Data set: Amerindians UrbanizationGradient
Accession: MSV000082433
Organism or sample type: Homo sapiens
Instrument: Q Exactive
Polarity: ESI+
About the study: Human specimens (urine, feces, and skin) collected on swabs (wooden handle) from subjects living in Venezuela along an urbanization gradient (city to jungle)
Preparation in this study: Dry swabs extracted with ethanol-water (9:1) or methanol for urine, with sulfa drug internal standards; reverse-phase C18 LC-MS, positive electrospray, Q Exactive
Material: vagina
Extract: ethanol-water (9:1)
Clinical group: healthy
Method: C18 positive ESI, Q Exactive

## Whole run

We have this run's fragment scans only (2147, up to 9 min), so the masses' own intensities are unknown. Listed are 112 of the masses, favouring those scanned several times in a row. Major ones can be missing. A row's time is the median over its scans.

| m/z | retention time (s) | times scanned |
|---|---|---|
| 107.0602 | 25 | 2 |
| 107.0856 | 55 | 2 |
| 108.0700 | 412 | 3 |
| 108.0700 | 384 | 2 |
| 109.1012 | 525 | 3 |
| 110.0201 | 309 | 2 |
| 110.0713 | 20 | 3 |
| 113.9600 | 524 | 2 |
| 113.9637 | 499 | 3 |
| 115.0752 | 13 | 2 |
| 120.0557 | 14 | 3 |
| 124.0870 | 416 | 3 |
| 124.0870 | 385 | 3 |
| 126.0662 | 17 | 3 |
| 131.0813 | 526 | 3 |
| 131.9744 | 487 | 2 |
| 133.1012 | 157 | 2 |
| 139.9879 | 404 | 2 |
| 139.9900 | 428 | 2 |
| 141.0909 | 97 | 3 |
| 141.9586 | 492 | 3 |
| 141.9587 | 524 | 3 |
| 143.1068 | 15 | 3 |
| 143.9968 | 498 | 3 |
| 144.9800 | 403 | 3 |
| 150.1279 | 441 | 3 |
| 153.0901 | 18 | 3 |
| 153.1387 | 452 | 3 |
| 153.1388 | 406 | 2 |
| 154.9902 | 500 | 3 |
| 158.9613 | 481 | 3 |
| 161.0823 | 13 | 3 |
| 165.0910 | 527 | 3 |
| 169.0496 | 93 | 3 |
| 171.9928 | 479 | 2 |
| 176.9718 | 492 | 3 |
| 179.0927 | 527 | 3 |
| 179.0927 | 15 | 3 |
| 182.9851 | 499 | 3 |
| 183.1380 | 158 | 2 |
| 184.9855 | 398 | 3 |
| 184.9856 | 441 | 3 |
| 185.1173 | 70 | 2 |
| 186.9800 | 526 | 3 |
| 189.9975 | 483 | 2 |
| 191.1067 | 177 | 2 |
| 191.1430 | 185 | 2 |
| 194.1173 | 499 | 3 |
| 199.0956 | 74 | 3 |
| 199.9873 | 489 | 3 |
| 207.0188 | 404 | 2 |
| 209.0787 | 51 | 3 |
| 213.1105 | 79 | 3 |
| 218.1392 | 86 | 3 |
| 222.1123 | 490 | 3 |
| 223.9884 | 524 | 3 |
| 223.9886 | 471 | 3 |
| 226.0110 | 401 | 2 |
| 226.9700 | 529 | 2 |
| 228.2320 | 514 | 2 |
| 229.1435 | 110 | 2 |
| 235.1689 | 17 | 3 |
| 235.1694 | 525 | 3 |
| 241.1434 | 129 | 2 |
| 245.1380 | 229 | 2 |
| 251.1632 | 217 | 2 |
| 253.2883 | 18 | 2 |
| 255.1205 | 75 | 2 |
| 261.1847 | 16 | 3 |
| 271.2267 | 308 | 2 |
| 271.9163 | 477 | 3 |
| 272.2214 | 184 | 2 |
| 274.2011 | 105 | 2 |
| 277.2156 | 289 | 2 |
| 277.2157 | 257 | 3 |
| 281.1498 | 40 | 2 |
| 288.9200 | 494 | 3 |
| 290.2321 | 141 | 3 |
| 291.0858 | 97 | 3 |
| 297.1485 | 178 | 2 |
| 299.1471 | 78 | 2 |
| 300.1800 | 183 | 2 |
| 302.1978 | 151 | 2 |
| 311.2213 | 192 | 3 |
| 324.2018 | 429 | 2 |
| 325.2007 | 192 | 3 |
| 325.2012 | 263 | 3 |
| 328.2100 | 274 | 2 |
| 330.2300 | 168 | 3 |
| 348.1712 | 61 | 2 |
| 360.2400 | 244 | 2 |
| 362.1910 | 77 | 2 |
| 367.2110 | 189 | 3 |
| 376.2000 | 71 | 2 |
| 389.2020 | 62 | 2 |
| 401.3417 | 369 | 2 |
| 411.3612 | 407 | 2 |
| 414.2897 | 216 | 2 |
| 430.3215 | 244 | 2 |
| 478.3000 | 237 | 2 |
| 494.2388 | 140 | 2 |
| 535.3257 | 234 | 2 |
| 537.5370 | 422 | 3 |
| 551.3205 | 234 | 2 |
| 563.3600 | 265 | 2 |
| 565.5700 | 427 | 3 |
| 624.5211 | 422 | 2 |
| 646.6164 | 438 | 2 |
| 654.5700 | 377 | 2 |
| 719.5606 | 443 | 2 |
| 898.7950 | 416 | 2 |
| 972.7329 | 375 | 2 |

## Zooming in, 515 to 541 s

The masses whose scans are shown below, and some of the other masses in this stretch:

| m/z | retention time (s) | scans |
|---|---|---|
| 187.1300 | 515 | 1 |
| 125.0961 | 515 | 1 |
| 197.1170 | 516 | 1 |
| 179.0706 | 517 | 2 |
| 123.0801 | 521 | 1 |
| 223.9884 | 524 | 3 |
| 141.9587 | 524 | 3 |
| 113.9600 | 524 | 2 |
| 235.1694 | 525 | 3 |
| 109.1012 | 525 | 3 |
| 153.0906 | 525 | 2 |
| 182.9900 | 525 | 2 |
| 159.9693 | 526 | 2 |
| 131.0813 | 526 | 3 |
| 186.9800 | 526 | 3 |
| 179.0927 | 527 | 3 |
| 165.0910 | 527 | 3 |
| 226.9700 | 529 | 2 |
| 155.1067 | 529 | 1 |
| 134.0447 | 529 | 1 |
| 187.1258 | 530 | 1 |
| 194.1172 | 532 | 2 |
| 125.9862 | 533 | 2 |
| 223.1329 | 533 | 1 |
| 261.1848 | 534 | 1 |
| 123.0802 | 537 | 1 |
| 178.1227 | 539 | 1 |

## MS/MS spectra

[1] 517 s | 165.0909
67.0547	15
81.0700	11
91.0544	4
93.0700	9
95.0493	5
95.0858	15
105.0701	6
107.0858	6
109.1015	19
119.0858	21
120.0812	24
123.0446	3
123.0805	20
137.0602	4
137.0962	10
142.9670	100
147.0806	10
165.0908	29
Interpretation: Mass differences fit CO to 137.0962, CH2O2 to 119.0858. Fragments with one fitting formula: 120.0812 C8H10N+, 119.0858 C9H11+, 109.1015 C8H13+, 107.0858 C8H11+, 105.0701 C8H9+, 95.0858 C7H11+, 93.0700 C7H9+, 81.0700 C6H9+, 67.0547 C5H7+. Possible markers: 120.0812 (phenylalanine immonium).

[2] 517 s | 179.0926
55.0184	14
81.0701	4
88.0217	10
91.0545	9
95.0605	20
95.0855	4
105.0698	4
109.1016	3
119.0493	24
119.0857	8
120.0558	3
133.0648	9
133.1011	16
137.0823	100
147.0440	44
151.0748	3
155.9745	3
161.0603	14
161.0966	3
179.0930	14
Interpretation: C8H11N4O+; most likely C8H10N4O as [M+H]+. No structure assigned. A better scan would help confirm this. (p = 0.85).
Peak formulas, by exact mass: 55.0184 = C3H3O+; 81.0701 = C6H9+; 95.0605 = C5H7N2+; 137.0823 = C6H9N4+; 179.0930 = precursor

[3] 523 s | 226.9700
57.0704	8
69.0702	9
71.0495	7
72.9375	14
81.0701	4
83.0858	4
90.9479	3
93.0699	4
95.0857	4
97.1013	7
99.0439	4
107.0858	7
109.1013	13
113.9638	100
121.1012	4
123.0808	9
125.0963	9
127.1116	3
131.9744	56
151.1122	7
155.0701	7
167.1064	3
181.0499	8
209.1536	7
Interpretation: Probably not a sample metabolite as such: iron adduct ion, FeC7H9NO2S+. (p = 0.55)

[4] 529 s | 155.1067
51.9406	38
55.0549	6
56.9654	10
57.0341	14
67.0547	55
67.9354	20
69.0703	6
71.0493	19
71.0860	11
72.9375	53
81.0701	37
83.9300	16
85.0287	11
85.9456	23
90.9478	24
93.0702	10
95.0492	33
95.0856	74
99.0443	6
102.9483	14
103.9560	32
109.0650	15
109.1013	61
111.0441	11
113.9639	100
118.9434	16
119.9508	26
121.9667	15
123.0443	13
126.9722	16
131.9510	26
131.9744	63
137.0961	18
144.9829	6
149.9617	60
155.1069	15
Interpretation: C9H15O2+; most likely C9H14O2 as [M+H]+. No structure assigned. Some main peaks are unassigned, so the spectrum may be mixed.

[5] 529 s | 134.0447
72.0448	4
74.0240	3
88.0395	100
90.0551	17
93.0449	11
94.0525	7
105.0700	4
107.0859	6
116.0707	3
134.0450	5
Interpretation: Tentatively Aspartic acid, NC(CC(=O)O)C(=O)O (C4H7NO4, [M+H]+). (p = 0.69). Class: Carboxylic acids and derivatives.
Peak formulas, by exact mass: 88.0395 = C3H6NO2+; 90.0551 = C3H8NO2+; 134.0450 = precursor
Ranked candidates for C4H7NO4 [M+H]+: 69% Aspartic acid, NC(CC(=O)O)C(=O)O; 4% 2-(carboxyamino)propanoic acid, CC(NC(=O)O)C(=O)O; 27% something else

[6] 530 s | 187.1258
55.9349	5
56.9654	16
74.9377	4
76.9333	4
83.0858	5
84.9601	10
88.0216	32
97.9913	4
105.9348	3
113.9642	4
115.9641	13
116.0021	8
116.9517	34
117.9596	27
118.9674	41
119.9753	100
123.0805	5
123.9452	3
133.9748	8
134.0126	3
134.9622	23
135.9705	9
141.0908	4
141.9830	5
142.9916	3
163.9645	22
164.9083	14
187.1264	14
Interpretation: Ion formula probably C9H19N2S+. The call may need more than this one scan. Some main peaks are unassigned, so the spectrum may be mixed.

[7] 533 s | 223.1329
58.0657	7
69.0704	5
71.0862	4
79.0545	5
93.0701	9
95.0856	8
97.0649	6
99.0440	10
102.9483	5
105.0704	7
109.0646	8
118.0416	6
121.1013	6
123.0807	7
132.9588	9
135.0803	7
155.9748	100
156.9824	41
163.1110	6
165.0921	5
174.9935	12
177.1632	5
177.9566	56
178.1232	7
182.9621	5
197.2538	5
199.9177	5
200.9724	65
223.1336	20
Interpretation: The ion is C13H19O3+. A better scan would help confirm this. Some main peaks are unassigned, so the spectrum may be mixed.

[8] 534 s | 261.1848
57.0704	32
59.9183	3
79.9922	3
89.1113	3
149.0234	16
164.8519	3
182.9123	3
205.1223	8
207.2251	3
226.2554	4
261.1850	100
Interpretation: The ion is C17H25O2+. A better scan would help confirm this. (p = 0.96).
Peak formulas, by exact mass: 57.0704 = C4H9+; 205.1223 = C13H17O2+; 261.1850 = precursor

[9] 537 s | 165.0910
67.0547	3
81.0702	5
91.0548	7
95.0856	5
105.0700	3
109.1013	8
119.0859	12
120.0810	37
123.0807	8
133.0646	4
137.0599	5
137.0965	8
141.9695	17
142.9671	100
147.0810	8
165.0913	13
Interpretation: Mass differences fit CH2O2 to 119.0859. Fragments with one fitting formula: 120.0810 C8H10N+, 119.0859 C9H11+, 109.1013 C8H13+, 95.0856 C7H11+, 91.0548 C7H7+. Possible markers: 120.0810 (phenylalanine immonium).

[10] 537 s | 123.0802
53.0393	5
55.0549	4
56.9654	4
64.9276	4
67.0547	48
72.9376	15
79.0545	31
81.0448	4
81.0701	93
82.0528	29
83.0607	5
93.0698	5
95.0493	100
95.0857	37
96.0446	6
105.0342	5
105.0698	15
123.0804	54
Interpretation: C8H11O+; most likely C8H10O as [M+H]+. No structure assigned. (p = 0.90).
Peak formulas, by exact mass: 53.0393 = C4H5+; 67.0547 = C5H7+; 79.0545 = C6H7+; 81.0701 = C6H9+; 93.0698 = C7H9+; 95.0493 = C6H7O+; 95.0857 = C7H11+; 105.0698 = C8H9+
Ranked candidates for C8H10O [M+H]+: 9% 4-Ethylphenol, CCc1ccc(O)cc1; 3% 2-Methylbenzyl alcohol, Cc1ccccc1CO; 88% something else

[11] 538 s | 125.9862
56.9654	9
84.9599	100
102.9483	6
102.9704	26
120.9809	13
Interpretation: Likely inorganic or metal-containing ion. (p = 0.80)

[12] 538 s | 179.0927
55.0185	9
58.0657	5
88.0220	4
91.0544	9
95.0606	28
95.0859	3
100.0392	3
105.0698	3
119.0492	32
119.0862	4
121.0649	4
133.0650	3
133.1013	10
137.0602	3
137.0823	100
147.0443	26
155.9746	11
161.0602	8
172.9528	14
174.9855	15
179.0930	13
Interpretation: Ion formula probably C8H11N4O+. The call may need more than this one scan. (p = 0.68).
Peak formulas, by exact mass: 55.0185 = C3H3O+; 58.0657 = C3H8N+; 95.0606 = C5H7N2+; 137.0823 = C6H9N4+; 179.0930 = precursor

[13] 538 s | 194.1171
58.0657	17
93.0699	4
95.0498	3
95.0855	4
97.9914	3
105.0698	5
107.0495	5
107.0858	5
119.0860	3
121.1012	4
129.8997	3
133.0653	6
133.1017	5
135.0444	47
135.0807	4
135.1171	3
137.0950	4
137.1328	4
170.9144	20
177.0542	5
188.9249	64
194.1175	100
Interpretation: The ion is C11H16NO2+.

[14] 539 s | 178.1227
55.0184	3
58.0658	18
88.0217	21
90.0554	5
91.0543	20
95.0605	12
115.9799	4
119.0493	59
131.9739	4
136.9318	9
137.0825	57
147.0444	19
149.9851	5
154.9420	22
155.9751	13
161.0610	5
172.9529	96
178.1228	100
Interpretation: Ion formula probably C11H16NO+. This ion alone may not settle the call.

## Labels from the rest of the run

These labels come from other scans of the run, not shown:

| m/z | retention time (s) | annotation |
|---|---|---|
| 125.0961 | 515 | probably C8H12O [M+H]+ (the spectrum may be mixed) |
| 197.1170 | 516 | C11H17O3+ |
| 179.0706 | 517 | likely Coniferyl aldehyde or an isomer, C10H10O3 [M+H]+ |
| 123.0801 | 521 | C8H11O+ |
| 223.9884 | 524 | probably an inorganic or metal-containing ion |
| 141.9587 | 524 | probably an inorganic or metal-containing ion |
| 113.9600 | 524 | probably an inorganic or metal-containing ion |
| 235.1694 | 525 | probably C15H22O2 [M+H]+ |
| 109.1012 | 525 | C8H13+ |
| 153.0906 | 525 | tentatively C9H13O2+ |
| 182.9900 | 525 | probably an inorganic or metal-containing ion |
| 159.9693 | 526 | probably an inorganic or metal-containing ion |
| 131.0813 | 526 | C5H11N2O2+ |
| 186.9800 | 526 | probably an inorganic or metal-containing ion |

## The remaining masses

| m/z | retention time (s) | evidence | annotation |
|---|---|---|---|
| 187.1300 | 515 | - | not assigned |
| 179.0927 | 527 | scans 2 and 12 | probably C8H10N4O [M+H]+ |
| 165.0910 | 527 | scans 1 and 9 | not assigned |
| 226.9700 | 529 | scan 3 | probably an iron adduct ion |
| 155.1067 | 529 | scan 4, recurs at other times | probably C9H14O2 [M+H]+ (the spectrum may be mixed) (perhaps background, or a peak's tail) |
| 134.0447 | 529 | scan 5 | tentatively Aspartic acid, C4H7NO4 [M+H]+ |
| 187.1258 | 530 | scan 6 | tentatively C9H19N2S+ (the spectrum may be mixed) |
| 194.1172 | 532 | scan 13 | probably C11H16NO2+ |
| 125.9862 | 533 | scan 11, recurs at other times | probably an inorganic or metal-containing ion (perhaps background, or a peak's tail) |
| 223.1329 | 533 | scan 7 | probably C13H19O3+ (the spectrum may be mixed) |
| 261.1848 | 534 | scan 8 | probably C17H25O2+ |
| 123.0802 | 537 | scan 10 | probably C8H10O [M+H]+ |
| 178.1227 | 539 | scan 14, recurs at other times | tentatively C11H16NO+ (perhaps background, or a peak's tail) |